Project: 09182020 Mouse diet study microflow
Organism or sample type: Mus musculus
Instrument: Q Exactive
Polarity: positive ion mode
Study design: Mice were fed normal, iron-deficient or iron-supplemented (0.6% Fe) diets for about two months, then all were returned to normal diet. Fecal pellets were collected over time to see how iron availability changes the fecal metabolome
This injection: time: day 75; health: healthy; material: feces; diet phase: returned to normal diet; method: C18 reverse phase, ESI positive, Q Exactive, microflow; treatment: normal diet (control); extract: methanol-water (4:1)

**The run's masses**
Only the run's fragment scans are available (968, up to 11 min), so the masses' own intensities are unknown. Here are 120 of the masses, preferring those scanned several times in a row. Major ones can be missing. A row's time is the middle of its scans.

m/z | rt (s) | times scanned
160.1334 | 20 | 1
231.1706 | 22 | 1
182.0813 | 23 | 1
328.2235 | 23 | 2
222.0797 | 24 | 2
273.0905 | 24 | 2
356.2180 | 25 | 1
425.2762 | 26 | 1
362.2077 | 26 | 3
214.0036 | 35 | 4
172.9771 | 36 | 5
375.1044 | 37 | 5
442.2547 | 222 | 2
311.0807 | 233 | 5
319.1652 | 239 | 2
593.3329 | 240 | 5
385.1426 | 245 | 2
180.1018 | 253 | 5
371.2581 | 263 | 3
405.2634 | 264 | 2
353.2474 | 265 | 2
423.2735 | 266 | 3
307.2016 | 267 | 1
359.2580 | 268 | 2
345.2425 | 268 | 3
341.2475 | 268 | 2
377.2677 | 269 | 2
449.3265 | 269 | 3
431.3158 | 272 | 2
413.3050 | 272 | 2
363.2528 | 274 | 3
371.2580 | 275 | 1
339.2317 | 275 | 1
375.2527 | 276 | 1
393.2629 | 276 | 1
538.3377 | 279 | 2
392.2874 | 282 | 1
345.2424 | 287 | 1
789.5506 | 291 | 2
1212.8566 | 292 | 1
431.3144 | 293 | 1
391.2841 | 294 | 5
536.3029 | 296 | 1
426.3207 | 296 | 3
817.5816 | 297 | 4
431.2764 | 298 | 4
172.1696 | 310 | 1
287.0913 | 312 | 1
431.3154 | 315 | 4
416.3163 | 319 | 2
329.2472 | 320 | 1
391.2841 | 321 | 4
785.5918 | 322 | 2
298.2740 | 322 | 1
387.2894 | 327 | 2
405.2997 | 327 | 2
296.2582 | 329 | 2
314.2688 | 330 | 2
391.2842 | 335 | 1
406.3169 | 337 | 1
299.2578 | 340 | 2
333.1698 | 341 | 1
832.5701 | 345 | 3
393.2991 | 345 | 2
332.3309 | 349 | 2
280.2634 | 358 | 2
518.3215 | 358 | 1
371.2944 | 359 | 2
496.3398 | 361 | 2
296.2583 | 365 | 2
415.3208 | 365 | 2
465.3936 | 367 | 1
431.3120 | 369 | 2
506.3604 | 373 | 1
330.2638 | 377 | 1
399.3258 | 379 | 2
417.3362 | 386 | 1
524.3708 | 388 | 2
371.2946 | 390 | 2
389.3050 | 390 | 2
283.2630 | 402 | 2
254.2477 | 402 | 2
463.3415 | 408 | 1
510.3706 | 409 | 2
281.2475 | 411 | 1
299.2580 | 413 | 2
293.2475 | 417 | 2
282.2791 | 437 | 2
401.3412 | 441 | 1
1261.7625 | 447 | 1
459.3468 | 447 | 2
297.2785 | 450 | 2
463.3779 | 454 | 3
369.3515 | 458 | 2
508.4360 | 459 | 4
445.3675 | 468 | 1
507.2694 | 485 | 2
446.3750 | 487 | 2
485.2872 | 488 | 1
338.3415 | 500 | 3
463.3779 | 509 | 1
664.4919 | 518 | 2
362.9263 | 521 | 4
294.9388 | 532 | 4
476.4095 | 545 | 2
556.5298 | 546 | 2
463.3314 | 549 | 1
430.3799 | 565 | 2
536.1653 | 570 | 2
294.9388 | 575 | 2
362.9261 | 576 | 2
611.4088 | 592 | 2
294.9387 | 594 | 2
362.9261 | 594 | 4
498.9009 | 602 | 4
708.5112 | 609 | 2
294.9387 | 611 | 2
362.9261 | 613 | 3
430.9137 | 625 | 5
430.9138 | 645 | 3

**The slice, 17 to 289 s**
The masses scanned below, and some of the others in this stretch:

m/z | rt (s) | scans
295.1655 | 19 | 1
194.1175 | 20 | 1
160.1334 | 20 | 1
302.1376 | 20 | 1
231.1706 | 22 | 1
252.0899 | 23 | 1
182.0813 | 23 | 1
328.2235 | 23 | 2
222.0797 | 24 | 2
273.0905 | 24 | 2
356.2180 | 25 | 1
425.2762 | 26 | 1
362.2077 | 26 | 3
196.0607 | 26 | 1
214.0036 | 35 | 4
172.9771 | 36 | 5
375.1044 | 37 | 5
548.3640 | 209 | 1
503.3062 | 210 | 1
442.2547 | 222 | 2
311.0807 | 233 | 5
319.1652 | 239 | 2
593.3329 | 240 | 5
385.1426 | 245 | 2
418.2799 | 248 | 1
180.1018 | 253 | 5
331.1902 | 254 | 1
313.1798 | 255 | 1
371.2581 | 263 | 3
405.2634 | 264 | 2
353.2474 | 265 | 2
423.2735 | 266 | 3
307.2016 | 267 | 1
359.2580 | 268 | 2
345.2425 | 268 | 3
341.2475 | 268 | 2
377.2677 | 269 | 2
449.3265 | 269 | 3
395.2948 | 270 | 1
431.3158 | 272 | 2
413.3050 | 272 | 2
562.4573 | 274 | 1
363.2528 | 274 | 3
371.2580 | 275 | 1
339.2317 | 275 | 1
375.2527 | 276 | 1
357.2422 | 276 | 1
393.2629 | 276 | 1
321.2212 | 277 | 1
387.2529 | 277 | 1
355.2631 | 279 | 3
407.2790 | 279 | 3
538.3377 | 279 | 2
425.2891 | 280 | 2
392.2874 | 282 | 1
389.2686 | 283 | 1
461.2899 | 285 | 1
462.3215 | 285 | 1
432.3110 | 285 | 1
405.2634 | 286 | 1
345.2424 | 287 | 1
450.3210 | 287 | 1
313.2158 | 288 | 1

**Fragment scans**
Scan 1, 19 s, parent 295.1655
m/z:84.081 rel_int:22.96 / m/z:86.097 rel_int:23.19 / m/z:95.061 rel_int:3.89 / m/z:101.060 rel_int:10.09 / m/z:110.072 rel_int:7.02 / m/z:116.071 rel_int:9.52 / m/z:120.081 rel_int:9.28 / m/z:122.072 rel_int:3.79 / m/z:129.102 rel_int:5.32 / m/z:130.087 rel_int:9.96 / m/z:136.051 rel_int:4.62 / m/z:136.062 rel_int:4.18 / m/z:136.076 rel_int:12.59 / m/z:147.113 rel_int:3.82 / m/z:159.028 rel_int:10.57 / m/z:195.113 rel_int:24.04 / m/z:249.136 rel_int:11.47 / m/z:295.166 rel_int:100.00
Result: Tentatively H-Tyr-Leu-OH, CC(C)CC(NC(=O)C(N)Cc1ccc(O)cc1)C(=O)O or a related isomer (C15H22N2O4, [M+H]+). Estimated probability 0.64. Likely class: Carboxylic acids and derivatives. This scan alone may not settle the call.
Annotated peaks:
295.166 = C15H23N2O4+ precursor
249.136 = C14H19NO3+•
195.113 = C10H15N2O2+
147.113 = C6H15N2O2+
136.076 = C8H10NO+
130.087 = C6H12NO2+
129.102 = C6H13N2O+
120.081 = C8H10N+
116.071 = C5H10NO2+
101.060 = C5H9O2+
95.061 = C5H7N2+
86.097 = C5H12N+
84.081 = C5H10N+

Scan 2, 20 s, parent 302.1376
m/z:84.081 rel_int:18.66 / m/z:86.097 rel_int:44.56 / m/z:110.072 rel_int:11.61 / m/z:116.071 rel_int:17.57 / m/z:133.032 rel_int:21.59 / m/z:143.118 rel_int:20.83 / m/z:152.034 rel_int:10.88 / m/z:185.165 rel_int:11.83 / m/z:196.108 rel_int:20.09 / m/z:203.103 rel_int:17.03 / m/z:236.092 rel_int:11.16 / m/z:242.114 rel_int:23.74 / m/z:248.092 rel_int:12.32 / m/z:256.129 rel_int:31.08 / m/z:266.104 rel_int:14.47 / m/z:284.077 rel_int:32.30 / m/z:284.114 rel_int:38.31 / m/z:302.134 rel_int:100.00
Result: By mass alone: 143.118 C7H15N2O+, 116.071 C5H10NO2+, 110.072 C5H8N3+, 86.097 C5H12N+, 84.081 C5H10N+.

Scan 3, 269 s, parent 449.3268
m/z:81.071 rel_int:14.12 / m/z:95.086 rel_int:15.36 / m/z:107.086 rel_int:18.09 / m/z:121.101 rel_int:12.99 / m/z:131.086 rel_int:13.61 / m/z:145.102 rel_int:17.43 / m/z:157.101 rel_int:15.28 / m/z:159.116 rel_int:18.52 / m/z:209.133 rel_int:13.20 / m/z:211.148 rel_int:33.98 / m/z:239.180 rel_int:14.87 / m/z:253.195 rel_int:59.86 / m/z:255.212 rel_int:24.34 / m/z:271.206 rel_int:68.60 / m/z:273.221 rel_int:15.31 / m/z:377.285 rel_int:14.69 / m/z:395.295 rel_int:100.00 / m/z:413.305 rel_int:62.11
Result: The ion is C27H45O5+. Estimated probability 1.00.
Annotated peaks:
413.305 = C27H41O3+
395.295 = C27H39O2+
377.285 = C27H37O+
273.221 = C19H29O+
271.206 = C19H27O+
255.212 = C19H27+
239.180 = C18H23+
211.148 = C16H19+
209.133 = C16H17+
159.116 = C12H15+
157.101 = C12H13+
145.102 = C11H13+
131.086 = C10H11+
107.086 = C8H11+
95.086 = C7H11+
81.071 = C6H9+
Chance of each structure:
CC(CCCC(C)C1C(O)CC2C3C(O)CC4CC(O)CCC4(C)C3CC(O)C21C)C(=O)O as [M+H-H2O]+ (15%)
7beta,12alpha-Dihydroxy-3-oxo-5beta-cholestan-26-oic acid, CC(CCCC(C)C1CCC2C3C(O)CC4CC(=O)CCC4(C)C3CC(O)C12C)C(=O)O as [M+H]+ (7%)
none of these (78%)

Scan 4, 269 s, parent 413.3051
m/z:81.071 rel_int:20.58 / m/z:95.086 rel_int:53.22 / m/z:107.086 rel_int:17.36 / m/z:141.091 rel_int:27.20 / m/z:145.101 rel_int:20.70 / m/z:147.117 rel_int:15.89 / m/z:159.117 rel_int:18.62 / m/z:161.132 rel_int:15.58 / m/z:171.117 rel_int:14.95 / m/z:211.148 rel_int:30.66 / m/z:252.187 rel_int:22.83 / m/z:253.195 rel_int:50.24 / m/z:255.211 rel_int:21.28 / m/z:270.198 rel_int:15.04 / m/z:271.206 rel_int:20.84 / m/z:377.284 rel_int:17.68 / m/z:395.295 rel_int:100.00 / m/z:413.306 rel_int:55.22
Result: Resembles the [M+H-2H2O]+ spectrum of Anhydroscymnol (CC(CCC1OCC1CO)C1CCC2C3C(O)CC4CC(O)CCC4(C)C3CC(O)C12C, m/z 415.3207); the precursor differs by -H2. Ion formula C27H41O3+. The link is tentative.
Annotated peaks:
413.306 = C27H41O3+ precursor
395.295 = C27H39O2+
377.284 = C27H37O+
271.206 = C19H27O+
255.211 = C19H27+
253.195 = C19H25+
252.187 = C19H24+•
211.148 = C16H19+
171.117 = C13H15+
161.132 = C12H17+
159.117 = C12H15+
147.117 = C11H15+
145.101 = C11H13+
141.091 = C8H13O2+
107.086 = C8H11+

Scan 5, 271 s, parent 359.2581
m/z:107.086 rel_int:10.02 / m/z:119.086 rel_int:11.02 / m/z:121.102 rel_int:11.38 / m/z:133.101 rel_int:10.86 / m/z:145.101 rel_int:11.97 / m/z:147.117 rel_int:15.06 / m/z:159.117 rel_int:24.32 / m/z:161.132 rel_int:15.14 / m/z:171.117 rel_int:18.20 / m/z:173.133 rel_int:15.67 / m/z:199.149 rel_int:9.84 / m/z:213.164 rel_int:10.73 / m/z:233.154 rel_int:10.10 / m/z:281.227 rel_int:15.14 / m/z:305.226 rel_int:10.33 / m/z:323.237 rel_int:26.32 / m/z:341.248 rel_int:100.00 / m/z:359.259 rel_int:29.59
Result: The ion is C23H35O3+. Estimated probability 1.00. Likely class: Steroids and steroid derivatives.
Annotated peaks:
359.259 = C23H35O3+ precursor
341.248 = C23H33O2+
323.237 = C23H31O+
305.226 = C23H29+
281.227 = C21H29+
233.154 = C15H21O2+
213.164 = C16H21+
199.149 = C15H19+
173.133 = C13H17+
171.117 = C13H15+
161.132 = C12H17+
159.117 = C12H15+
147.117 = C11H15+
145.101 = C11H13+
133.101 = C10H13+
119.086 = C9H11+
107.086 = C8H11+

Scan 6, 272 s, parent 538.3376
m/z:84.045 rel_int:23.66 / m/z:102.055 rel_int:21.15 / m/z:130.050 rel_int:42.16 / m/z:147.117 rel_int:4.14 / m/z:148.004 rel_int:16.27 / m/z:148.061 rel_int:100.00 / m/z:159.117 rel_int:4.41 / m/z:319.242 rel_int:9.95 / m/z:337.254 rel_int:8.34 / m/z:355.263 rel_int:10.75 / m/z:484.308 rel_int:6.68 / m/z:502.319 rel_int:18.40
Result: Ion C29H48NO8+, likely [M+H]+ of C29H47NO8; structure open. Estimated probability 0.95. Likely class: Steroids and steroid derivatives.
Annotated peaks:
355.263 = C24H35O2+
159.117 = C12H15+
148.061 = C5H10NO4+
147.117 = C11H15+
130.050 = C5H8NO3+
102.055 = C4H8NO2+
84.045 = C4H6NO+

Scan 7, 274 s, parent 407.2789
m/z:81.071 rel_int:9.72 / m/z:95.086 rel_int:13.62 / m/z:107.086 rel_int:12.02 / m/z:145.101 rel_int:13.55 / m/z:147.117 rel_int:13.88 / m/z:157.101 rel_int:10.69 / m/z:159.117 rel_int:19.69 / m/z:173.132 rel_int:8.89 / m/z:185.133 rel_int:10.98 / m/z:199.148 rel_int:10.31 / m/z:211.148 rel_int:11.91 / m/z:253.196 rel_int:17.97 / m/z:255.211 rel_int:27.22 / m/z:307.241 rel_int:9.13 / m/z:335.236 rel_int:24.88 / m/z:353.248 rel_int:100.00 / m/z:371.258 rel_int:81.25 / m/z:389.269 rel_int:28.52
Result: Ion C24H39O5+, likely [M+H]+ of C24H38O5; structure open. Estimated probability 0.78.
Annotated peaks:
389.269 = C24H37O4+
371.258 = C24H35O3+
353.248 = C24H33O2+
335.236 = C24H31O+
255.211 = C19H27+
211.148 = C16H19+
199.148 = C15H19+
185.133 = C14H17+
173.132 = C13H17+
159.117 = C12H15+
157.101 = C12H13+
147.117 = C11H15+
145.101 = C11H13+
107.086 = C8H11+
95.086 = C7H11+
81.071 = C6H9+

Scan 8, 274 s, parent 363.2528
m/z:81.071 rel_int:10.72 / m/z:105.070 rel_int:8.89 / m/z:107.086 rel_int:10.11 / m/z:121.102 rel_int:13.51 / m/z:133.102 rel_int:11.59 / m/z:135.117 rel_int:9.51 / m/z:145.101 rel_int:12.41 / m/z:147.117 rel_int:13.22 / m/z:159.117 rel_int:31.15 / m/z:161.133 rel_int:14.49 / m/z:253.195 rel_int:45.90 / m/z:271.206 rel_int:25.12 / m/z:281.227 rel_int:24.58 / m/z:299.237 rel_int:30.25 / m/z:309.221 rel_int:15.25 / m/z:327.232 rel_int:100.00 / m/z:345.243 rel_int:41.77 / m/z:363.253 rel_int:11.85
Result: Level 3: related to the [M+H]+ ion of Nor-3k, 7a-COOH, CC(CC(=O)O)C1CCC2C3C(O)CC4CC(=O)CCC4(C)C3CCC12C, with -CH2 (-14.0157 Da). That gives C22H34O4 ([M+H]+). Treat the relationship as a lead only.
Annotated peaks:
363.253 = C22H35O4+ precursor
345.243 = C22H33O3+
327.232 = C22H31O2+
309.221 = C22H29O+
299.237 = C21H31O+
281.227 = C21H29+
271.206 = C19H27O+
253.195 = C19H25+
159.117 = C12H15+
145.101 = C11H13+
135.117 = C10H15+
133.102 = C10H13+
107.086 = C8H11+
81.071 = C6H9+

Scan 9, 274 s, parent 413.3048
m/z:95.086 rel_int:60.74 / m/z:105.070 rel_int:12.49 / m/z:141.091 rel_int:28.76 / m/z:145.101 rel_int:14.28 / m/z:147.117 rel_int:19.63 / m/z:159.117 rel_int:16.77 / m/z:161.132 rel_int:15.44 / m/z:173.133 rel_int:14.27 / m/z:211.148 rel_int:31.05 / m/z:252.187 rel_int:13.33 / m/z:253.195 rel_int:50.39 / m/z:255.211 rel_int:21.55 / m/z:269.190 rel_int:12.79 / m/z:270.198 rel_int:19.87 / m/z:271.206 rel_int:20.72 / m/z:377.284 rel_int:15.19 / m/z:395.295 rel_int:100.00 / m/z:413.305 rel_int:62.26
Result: The ion is C27H41O3+. Estimated probability 1.00.
Annotated peaks:
413.305 = C27H41O3+ precursor
395.295 = C27H39O2+
377.284 = C27H37O+
271.206 = C19H27O+
270.198 = C19H26O+•
269.190 = C19H25O+
255.211 = C19H27+
253.195 = C19H25+
252.187 = C19H24+•
211.148 = C16H19+
173.133 = C13H17+
161.132 = C12H17+
159.117 = C12H15+
147.117 = C11H15+
145.101 = C11H13+
141.091 = C8H13O2+
105.070 = C8H9+
95.086 = C7H11+

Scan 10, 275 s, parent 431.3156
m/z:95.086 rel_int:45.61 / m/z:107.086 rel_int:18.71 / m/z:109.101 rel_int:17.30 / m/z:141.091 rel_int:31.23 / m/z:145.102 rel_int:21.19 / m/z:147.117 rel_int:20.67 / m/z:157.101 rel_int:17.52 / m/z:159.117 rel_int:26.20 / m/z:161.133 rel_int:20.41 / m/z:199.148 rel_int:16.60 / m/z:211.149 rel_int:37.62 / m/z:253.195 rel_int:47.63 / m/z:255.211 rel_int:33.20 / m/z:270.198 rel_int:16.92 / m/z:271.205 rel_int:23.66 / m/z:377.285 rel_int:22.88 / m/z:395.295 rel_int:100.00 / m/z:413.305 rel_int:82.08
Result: The ion is C27H43O4+. Estimated probability 0.99. Likely class: Steroids and steroid derivatives.
Annotated peaks:
413.305 = C27H41O3+
395.295 = C27H39O2+
377.285 = C27H37O+
271.205 = C19H27O+
270.198 = C19H26O+•
255.211 = C19H27+
253.195 = C19H25+
211.149 = C16H19+
199.148 = C15H19+
161.133 = C12H17+
159.117 = C12H15+
157.101 = C12H13+
147.117 = C11H15+
145.102 = C11H13+
141.091 = C8H13O2+
109.101 = C8H13+
107.086 = C8H11+
95.086 = C7H11+

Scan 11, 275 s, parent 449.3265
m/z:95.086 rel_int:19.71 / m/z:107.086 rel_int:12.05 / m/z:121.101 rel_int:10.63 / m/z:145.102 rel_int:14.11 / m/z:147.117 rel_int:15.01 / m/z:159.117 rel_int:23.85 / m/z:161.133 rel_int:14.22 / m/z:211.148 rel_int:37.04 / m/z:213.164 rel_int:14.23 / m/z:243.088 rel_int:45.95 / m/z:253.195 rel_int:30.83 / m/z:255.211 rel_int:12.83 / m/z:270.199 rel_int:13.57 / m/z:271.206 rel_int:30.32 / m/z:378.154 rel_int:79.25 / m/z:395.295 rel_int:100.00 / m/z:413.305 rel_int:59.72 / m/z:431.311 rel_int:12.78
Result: The ion is C27H45O5+. Estimated probability 0.98. Likely class: Steroids and steroid derivatives.
Annotated peaks:
413.305 = C27H41O3+
395.295 = C27H39O2+
271.206 = C19H27O+
270.199 = C19H26O+•
255.211 = C19H27+
213.164 = C16H21+
211.148 = C16H19+
161.133 = C12H17+
159.117 = C12H15+
147.117 = C11H15+
145.102 = C11H13+
107.086 = C8H11+
95.086 = C7H11+
Chance of each structure for C27H46O6 [M+H-H2O]+:
CC(CCCC(C)C1C(O)CC2C3C(O)CC4CC(O)CCC4(C)C3CC(O)C21C)C(=O)O (12%)
none of these (88%)

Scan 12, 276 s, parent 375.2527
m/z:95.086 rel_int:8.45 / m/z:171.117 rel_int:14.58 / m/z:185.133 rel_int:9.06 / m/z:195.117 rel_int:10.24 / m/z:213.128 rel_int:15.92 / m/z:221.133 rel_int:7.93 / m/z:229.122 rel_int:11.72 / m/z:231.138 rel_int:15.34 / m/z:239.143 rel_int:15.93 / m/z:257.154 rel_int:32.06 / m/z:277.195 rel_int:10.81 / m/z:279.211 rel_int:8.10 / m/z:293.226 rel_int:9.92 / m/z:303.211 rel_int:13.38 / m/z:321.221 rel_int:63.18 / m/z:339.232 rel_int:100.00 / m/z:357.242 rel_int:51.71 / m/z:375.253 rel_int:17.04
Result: Level 3: related to the [M+H-H2O]+ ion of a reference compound, CC(C=CC(=O)O)C1CCC2C3C(O)C(O)C4CC(O)CCC4(C)C3CCC12C, with -CH2 (-14.0157 Da). Ion formula C23H35O4+. Treat the relationship as a lead only.
Annotated peaks:
375.253 = C23H35O4+ precursor
357.242 = C23H33O3+
339.232 = C23H31O2+
321.221 = C23H29O+
303.211 = C23H27+
293.226 = C22H29+
279.211 = C21H27+
277.195 = C21H25+
257.154 = C17H21O2+
231.138 = C15H19O2+
229.122 = C15H17O2+
213.128 = C15H17O+
195.117 = C15H15+
185.133 = C14H17+
171.117 = C13H15+

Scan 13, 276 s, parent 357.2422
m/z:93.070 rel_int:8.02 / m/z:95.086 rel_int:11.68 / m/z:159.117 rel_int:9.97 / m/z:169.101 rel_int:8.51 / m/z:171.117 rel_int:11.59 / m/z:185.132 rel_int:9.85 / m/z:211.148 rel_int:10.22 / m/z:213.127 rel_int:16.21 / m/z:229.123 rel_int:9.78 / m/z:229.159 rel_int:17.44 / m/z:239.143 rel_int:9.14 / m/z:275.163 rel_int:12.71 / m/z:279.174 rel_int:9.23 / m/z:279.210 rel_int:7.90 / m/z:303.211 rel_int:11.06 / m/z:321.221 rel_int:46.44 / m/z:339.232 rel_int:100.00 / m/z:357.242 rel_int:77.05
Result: Level 3: related to the [M+H-H2O]+ ion of Dehydrocholic acid, CC(CCC(=O)O)C1CCC2C3C(=O)CC4CC(=O)CCC4(C)C3CC(=O)C12C, with -CO (-27.9949 Da). Ion formula C23H33O3+. The link is tentative.
Annotated peaks:
357.242 = C23H33O3+ precursor
339.232 = C23H31O2+
321.221 = C23H29O+
303.211 = C23H27+
279.210 = C21H27+
239.143 = C17H19O+
229.159 = C16H21O+
213.127 = C15H17O+
211.148 = C16H19+
185.132 = C14H17+
171.117 = C13H15+
169.101 = C13H13+
159.117 = C12H15+
95.086 = C7H11+
93.070 = C7H9+

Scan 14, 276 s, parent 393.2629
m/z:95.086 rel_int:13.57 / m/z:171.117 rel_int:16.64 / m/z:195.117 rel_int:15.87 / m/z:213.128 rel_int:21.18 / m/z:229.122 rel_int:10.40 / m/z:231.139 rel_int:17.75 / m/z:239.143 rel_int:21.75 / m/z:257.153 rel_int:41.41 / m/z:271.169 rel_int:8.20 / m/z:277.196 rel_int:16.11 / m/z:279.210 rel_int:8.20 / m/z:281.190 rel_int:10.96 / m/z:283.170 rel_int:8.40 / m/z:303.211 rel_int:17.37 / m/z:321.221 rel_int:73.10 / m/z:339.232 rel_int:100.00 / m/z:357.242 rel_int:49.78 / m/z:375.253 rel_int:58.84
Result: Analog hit: 3a-7,12-diketo-cholanic-acid | CC(CCC(=O)O)C1CCC2C3C(=O)CC4CC(O)CCC4(C)C3CC(=O)C12C | [M+H]+ | delta -12.0000 | -C. Likely C23H36O5, observed as [M+H]+. Treat the relationship as a lead only.
Annotated peaks:
375.253 = C23H35O4+
339.232 = C23H31O2+
321.221 = C23H29O+
231.139 = C15H19O2+
213.128 = C15H17O+
195.117 = C15H15+
171.117 = C13H15+
95.086 = C7H11+

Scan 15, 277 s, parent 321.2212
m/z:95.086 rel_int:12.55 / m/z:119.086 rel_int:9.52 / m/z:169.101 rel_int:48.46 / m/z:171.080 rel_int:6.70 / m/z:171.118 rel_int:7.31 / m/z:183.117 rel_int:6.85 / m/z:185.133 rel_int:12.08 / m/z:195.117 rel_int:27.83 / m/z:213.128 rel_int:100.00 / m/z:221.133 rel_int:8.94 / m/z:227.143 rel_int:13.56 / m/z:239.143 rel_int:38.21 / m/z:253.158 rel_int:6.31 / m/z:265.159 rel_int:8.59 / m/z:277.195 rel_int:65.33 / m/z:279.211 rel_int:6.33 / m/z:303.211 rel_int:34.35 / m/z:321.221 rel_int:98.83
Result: Best ion formula, uncertain: C23H29O+. Estimated probability 0.75.
Annotated peaks:
321.221 = C23H29O+ precursor
303.211 = C23H27+
279.211 = C21H27+
277.195 = C21H25+
265.159 = C19H21O+
253.158 = C18H21O+
239.143 = C17H19O+
227.143 = C16H19O+
221.133 = C17H17+
213.128 = C15H17O+
195.117 = C15H15+
185.133 = C14H17+
183.117 = C14H15+
171.118 = C13H15+
171.080 = C12H11O+
169.101 = C13H13+
119.086 = C9H11+
95.086 = C7H11+

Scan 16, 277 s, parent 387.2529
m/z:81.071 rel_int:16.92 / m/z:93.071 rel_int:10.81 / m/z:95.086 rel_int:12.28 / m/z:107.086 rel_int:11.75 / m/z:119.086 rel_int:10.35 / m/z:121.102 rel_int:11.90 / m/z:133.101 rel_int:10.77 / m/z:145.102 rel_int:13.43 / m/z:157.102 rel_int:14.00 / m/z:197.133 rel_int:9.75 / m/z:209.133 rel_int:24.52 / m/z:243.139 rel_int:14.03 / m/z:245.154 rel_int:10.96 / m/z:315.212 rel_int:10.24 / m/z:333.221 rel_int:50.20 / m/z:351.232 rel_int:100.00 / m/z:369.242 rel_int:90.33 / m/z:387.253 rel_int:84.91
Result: Level 3: related to the [M+H-2H2O]+ ion of 3alpha,6beta,7beta,12alpha-Tetrahydroxy-5beta-cholan-24-oic Acid, CC(CCC(=O)O)C1CCC2C3C(O)C(O)C4CC(O)CCC4(C)C3CC(O)C12C, with -H2 (-2.0157 Da). Ion formula C24H35O4+. Treat the relationship as a lead only.
Annotated peaks:
387.253 = C24H35O4+ precursor
369.242 = C24H33O3+
351.232 = C24H31O2+
333.221 = C24H29O+
315.212 = C24H27+
245.154 = C16H21O2+
243.139 = C16H19O2+
209.133 = C16H17+
197.133 = C15H17+
157.102 = C12H13+
145.102 = C11H13+
133.101 = C10H13+
119.086 = C9H11+
107.086 = C8H11+
95.086 = C7H11+
93.071 = C7H9+

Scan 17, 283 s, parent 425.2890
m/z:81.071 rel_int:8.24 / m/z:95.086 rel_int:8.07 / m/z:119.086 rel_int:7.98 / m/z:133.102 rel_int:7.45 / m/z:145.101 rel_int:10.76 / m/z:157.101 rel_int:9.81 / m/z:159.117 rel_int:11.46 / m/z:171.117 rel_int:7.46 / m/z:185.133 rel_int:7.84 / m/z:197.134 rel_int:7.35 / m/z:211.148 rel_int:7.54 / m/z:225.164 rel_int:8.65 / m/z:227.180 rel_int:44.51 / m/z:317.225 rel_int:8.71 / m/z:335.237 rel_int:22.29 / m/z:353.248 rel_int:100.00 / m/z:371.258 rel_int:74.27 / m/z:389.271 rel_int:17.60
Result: Ion C24H41O6+, likely [M+H]+ of C24H40O6; structure open. Estimated probability 0.96. Likely class: Steroids and steroid derivatives.
Annotated peaks:
371.258 = C24H35O3+
353.248 = C24H33O2+
335.237 = C24H31O+
227.180 = C17H23+
225.164 = C17H21+
211.148 = C16H19+
185.133 = C14H17+
171.117 = C13H15+
159.117 = C12H15+
157.101 = C12H13+
145.101 = C11H13+
133.102 = C10H13+
119.086 = C9H11+
95.086 = C7H11+
81.071 = C6H9+
Chance of each structure for C24H40O6 [M+H]+:
CC(CCC(=O)O)C1CCC2C3C(O)C(O)C4CC(O)CCC4(C)C3CC(O)C12C (17%)
CC(CCC(=O)O)C1(O)CCC2C3C(O)CC4CC(O)CCC4(C)C3CC(O)C21C (12%)
CC(CCC(=O)O)C1C(O)CC2C3C(O)CC4CC(O)CCC4(C)C3CC(O)C21C (8%)
1beta-Hydroxycholic acid, CC(CCC(=O)O)C1CCC2C3C(O)CC4CC(O)CC(O)C4(C)C3CC(O)C12C (8%)
none of these (55%)

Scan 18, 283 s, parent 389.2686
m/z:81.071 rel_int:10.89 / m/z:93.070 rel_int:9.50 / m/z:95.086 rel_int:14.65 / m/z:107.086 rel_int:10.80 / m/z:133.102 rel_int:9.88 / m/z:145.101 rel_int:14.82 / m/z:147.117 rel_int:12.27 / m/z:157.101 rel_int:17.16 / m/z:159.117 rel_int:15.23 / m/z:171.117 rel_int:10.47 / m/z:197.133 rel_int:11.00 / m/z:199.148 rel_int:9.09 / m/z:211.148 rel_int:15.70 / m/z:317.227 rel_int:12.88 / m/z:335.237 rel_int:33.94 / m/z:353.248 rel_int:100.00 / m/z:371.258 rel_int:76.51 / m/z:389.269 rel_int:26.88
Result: The ion is C24H37O4+. Estimated probability 1.00. Likely class: Steroids and steroid derivatives.
Annotated peaks:
389.269 = C24H37O4+ precursor
371.258 = C24H35O3+
353.248 = C24H33O2+
335.237 = C24H31O+
317.227 = C24H29+
211.148 = C16H19+
199.148 = C15H19+
197.133 = C15H17+
171.117 = C13H15+
159.117 = C12H15+
157.101 = C12H13+
147.117 = C11H15+
145.101 = C11H13+
133.102 = C10H13+
107.086 = C8H11+
95.086 = C7H11+
93.070 = C7H9+
81.071 = C6H9+

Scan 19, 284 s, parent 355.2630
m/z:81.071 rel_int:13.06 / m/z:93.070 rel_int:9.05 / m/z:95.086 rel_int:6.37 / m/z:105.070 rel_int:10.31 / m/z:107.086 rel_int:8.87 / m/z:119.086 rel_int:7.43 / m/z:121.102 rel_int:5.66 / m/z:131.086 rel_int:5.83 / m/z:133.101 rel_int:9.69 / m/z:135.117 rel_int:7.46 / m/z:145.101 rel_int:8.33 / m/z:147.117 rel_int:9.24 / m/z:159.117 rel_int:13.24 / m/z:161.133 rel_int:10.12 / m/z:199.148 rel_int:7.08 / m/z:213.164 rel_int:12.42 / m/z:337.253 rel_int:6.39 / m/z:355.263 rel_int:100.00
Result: The ion is C24H35O2+. Estimated probability 1.00. Likely class: Steroids and steroid derivatives. Possibly formed in the source.
Annotated peaks:
355.263 = C24H35O2+ precursor
337.253 = C24H33O+
213.164 = C16H21+
199.148 = C15H19+
161.133 = C12H17+
159.117 = C12H15+
147.117 = C11H15+
145.101 = C11H13+
135.117 = C10H15+
133.101 = C10H13+
131.086 = C10H11+
119.086 = C9H11+
107.086 = C8H11+
105.070 = C8H9+
95.086 = C7H11+
93.070 = C7H9+
81.071 = C6H9+

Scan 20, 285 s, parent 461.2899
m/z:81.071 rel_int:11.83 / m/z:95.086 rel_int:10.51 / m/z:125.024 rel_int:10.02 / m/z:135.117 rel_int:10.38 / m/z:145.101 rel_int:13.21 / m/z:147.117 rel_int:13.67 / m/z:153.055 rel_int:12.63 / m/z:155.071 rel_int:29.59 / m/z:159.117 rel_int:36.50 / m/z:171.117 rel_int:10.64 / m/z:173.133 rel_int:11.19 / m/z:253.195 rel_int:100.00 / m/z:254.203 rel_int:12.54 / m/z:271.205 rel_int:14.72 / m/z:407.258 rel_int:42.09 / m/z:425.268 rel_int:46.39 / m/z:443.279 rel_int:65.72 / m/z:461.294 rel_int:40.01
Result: The ion is C27H41O6+. Estimated probability 0.99. Likely class: Steroids and steroid derivatives.
Annotated peaks:
461.294 = C27H41O6+ precursor
443.279 = C27H39O5+
425.268 = C27H37O4+
407.258 = C27H35O3+
271.205 = C19H27O+
254.203 = C19H26+•
253.195 = C19H25+
173.133 = C13H17+
171.117 = C13H15+
159.117 = C12H15+
155.071 = C8H11O3+
153.055 = C8H9O3+
147.117 = C11H15+
145.101 = C11H13+
135.117 = C10H15+
125.024 = C6H5O3+
95.086 = C7H11+
81.071 = C6H9+

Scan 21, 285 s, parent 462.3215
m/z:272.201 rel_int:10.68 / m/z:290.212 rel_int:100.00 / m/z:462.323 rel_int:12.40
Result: Best ion formula, uncertain: C27H44NO5+. Estimated probability 0.60.
Annotated peaks:
462.323 = C27H44NO5+ precursor
290.212 = C18H28NO2+
272.201 = C18H26NO+

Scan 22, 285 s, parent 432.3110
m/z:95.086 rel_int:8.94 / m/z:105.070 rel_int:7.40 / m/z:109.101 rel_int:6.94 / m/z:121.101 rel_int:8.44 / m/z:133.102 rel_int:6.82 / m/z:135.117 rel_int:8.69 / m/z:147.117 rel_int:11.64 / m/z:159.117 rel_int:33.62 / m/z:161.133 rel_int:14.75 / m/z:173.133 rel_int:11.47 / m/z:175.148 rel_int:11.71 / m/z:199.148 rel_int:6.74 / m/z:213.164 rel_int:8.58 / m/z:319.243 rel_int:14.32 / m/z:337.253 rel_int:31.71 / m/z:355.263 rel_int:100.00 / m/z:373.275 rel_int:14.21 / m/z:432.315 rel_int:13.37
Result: The ion is C26H42NO4+. Estimated probability 0.97. Likely class: Steroids and steroid derivatives.
Annotated peaks:
432.315 = C26H42NO4+ precursor
373.275 = C24H37O3+
355.263 = C24H35O2+
337.253 = C24H33O+
319.243 = C24H31+
213.164 = C16H21+
199.148 = C15H19+
175.148 = C13H19+
173.133 = C13H17+
161.133 = C12H17+
159.117 = C12H15+
147.117 = C11H15+
135.117 = C10H15+
133.102 = C10H13+
109.101 = C8H13+
105.070 = C8H9+
95.086 = C7H11+

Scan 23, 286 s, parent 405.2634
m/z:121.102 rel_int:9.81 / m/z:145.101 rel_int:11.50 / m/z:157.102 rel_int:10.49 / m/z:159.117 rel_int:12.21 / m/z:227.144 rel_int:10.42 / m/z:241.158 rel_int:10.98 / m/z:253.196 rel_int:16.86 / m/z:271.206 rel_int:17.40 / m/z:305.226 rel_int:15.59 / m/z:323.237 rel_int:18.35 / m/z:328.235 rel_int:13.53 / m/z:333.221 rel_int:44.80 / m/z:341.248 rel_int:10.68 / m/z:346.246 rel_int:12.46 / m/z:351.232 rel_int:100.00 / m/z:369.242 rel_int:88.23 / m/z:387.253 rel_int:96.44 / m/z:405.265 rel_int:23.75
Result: Ion C24H37O5+, likely [M+H]+ of C24H36O5; structure open. Estimated probability 0.84.
Annotated peaks:
405.265 = C24H37O5+ precursor
387.253 = C24H35O4+
369.242 = C24H33O3+
351.232 = C24H31O2+
341.248 = C23H33O2+
333.221 = C24H29O+
323.237 = C23H31O+
305.226 = C23H29+
271.206 = C19H27O+
253.196 = C19H25+
241.158 = C17H21O+
227.144 = C16H19O+
159.117 = C12H15+
157.102 = C12H13+
145.101 = C11H13+
Chance of each structure for C24H36O5 [M+H]+:
12alpha-hydroxy-3,7-diketocholanic acid, CC(CCC(=O)O)C1CCC2C3C(=O)CC4CC(=O)CCC4(C)C3CC(O)C12C (15%)
3alpha,12alpha-Dihydroxy-6-oxo-5beta-chol-7-en-24-oic Acid, CC(CCC(=O)O)C1CCC2C3=CC(=O)C4CC(O)CCC4(C)C3CC(O)C21C (9%)
6,7-diketolithocholic acid, CC(CCC(=O)O)C1CCC2C3C(=O)C(=O)C4CC(O)CCC4(C)C3CCC12C (4%)
3alpha-Hydroxy-1,7-dioxo-5beta-cholan-24-oic Acid, CC(CCC(=O)O)C1CCC2C3C(=O)CC4CC(O)CC(=O)C4(C)C3CCC12C (4%)
2beta,3beta-Dihydroxy-6-oxo-5alpha-chol-7-en-24-oic acid, CC(CCC(=O)O)C1CCC2C3=CC(=O)C4CC(O)C(O)CC4(C)C3CCC21C (3%)
none of these (65%)

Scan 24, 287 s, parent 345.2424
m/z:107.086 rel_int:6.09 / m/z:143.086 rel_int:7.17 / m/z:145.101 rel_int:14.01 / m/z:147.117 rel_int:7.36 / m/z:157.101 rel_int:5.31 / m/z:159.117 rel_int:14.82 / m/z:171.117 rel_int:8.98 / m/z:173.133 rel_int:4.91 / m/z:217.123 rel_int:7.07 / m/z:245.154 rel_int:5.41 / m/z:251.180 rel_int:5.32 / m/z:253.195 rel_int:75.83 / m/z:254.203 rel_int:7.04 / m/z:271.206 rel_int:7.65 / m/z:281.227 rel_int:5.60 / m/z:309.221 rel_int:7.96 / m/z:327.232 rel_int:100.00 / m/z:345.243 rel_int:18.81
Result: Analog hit: androstanedione | CC12CCC3C(CCC4CC(=O)CCC43C)C1CCC2=O | [M+H]+ | delta +56.0262 | +C3H4O. Formula C22H32O3, [M+H]+. The scaffold is a hypothesis.
Annotated peaks:
345.243 = C22H33O3+ precursor
327.232 = C22H31O2+
309.221 = C22H29O+
271.206 = C19H27O+
253.195 = C19H25+
245.154 = C16H21O2+
217.123 = C14H17O2+
173.133 = C13H17+
171.117 = C13H15+
159.117 = C12H15+
157.101 = C12H13+
147.117 = C11H15+
145.101 = C11H13+
107.086 = C8H11+

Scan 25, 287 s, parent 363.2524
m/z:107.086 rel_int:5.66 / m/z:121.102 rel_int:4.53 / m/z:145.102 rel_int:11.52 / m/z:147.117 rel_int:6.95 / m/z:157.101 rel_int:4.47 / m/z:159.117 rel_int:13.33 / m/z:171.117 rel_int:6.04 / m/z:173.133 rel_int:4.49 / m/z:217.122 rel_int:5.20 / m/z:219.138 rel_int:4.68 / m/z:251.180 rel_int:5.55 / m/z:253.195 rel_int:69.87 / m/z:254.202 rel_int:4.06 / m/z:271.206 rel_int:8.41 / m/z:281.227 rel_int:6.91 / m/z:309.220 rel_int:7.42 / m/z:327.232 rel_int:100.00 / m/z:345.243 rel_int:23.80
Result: Ion C22H35O4+, likely [M+H]+ of C22H34O4; structure open. Estimated probability 0.84. Likely class: Steroids and steroid derivatives.
Annotated peaks:
345.243 = C22H33O3+
327.232 = C22H31O2+
281.227 = C21H29+
271.206 = C19H27O+
253.195 = C19H25+
251.180 = C19H23+
219.138 = C14H19O2+
217.122 = C14H17O2+
173.133 = C13H17+
171.117 = C13H15+
159.117 = C12H15+
157.101 = C12H13+
147.117 = C11H15+
145.102 = C11H13+
107.086 = C8H11+
Chance of each structure:
Dinorhyocholic acid, CC(C(=O)O)C1CCC2C3C(O)C(O)C4CC(O)CCC4(C)C3CCC12C as [M+H-H2O]+ (12%)
CC1C(=O)OC2CC3C4CCC5CC(O)C(O)CC5(C)C4CCC3(C)C21 as [M+H]+ (9%)
CC(C(=O)O)C1CCC2C3CCC4CC(O)CCC4(C)C3C(=O)CC12C as [M+H]+ (8%)
Dinoravicholic acid, CC(C(=O)O)C1C(O)CC2C3C(O)CC4CC(O)CCC4(C)C3CCC21C as [M+H-H2O]+ (7%)
none of these (64%)

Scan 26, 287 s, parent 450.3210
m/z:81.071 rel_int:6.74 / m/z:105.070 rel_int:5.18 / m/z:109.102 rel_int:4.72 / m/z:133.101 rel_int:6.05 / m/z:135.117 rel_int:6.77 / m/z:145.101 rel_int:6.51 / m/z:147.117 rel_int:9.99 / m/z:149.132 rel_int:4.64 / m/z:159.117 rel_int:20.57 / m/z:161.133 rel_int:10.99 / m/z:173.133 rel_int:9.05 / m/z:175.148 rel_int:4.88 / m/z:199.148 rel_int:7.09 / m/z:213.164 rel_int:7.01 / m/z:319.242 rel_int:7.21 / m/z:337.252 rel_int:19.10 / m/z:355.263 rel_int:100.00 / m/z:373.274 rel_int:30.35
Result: The ion is C26H44NO5+. Estimated probability 0.97.
Annotated peaks:
373.274 = C24H37O3+
355.263 = C24H35O2+
337.252 = C24H33O+
319.242 = C24H31+
213.164 = C16H21+
199.148 = C15H19+
175.148 = C13H19+
173.133 = C13H17+
161.133 = C12H17+
159.117 = C12H15+
149.132 = C11H17+
147.117 = C11H15+
145.101 = C11H13+
135.117 = C10H15+
133.101 = C10H13+
109.102 = C8H13+
105.070 = C8H9+
81.071 = C6H9+

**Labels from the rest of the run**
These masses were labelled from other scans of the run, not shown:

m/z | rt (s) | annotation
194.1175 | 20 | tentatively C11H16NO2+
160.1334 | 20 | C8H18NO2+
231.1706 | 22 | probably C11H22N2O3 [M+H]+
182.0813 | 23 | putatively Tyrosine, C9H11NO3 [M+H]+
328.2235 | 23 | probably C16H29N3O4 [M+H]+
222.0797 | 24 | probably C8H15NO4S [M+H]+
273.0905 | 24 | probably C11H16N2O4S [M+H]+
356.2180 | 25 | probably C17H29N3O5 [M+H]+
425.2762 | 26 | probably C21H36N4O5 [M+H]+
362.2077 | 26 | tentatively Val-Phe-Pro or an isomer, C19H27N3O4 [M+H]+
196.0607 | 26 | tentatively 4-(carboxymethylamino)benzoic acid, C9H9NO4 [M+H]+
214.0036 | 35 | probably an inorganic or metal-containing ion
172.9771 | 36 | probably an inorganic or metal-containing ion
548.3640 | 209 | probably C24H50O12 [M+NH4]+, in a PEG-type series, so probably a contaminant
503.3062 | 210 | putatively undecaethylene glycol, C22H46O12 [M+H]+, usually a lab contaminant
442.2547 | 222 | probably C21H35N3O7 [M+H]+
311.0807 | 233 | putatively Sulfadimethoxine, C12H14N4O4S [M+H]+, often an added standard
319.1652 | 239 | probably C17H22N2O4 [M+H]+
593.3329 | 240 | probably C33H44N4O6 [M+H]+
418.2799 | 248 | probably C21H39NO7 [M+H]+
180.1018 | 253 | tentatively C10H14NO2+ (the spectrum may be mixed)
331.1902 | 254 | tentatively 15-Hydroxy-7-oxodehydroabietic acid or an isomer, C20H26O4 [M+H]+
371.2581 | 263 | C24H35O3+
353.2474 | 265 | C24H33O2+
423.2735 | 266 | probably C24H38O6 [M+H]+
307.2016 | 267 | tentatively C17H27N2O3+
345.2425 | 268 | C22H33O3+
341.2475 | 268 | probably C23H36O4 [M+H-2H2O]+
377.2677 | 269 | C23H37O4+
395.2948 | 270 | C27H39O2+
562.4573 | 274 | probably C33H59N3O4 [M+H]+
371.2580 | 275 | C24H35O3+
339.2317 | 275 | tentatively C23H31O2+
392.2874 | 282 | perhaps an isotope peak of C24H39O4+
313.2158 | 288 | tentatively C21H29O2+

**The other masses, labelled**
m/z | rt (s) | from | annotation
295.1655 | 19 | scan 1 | tentatively H-Tyr-Leu-OH or an isomer, C15H22N2O4 [M+H]+
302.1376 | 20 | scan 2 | not assigned
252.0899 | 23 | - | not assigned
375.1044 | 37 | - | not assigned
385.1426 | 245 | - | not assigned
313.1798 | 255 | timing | probably [M+H-H2O]+ of the molecule that gives 331.1902 (tentatively 15-Hydroxy-7-oxodehydroabietic acid or an isomer)
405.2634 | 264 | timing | probably [M+H-H2O]+ of the molecule that gives 423.2735 (C24H38O6)
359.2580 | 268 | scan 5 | C23H35O3+
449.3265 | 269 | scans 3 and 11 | C27H45O5+
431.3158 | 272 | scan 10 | C27H43O4+
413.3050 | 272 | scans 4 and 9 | C27H41O3+
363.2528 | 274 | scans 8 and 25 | probably C22H34O4 [M+H]+
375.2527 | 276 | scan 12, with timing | probably [M+H-H2O]+ of the molecule that gives 393.2629 (C23H36O5)
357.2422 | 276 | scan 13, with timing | probably [M+H-2H2O]+ of the molecule that gives 393.2629 (C23H36O5)
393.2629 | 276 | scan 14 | probably C23H36O5 [M+H]+
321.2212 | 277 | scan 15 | tentatively C23H29O+
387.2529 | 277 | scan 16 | C24H35O4+
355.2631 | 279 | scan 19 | C24H35O2+
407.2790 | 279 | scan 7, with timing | probably [M+H-H2O]+ of the molecule that gives 425.2891 (C24H40O6)
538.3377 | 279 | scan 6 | probably C29H47NO8 [M+H]+
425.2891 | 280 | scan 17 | probably C24H40O6 [M+H]+
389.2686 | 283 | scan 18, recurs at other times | C24H37O4+ (perhaps background, or a peak's tail)
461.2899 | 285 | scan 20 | C27H41O6+
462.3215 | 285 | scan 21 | tentatively C27H44NO5+
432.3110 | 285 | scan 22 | C26H42NO4+
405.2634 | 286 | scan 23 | probably C24H36O5 [M+H]+
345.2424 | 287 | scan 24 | probably C22H32O3 [M+H]+
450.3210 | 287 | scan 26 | C26H44NO5+

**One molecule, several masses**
- At 254 s, 2 masses probably come from one molecule, tentatively 15-Hydroxy-7-oxodehydroabietic acid or an isomer (C20H26O4): 331.1902 [M+H]+ and 313.1798 [M+H-H2O]+.
- At 266 s, 2 masses probably come from one molecule, C24H38O6: 423.2735 [M+H]+ and 405.2634 [M+H-H2O]+.
- At 276 s, 3 masses probably come from one molecule, C23H36O5: 393.2629 [M+H]+, 375.2527 [M+H-H2O]+ and 357.2422 [M+H-2H2O]+.
- At 280 s, 2 masses probably come from one molecule, C24H40O6: 425.2891 [M+H]+ and 407.2790 [M+H-H2O]+.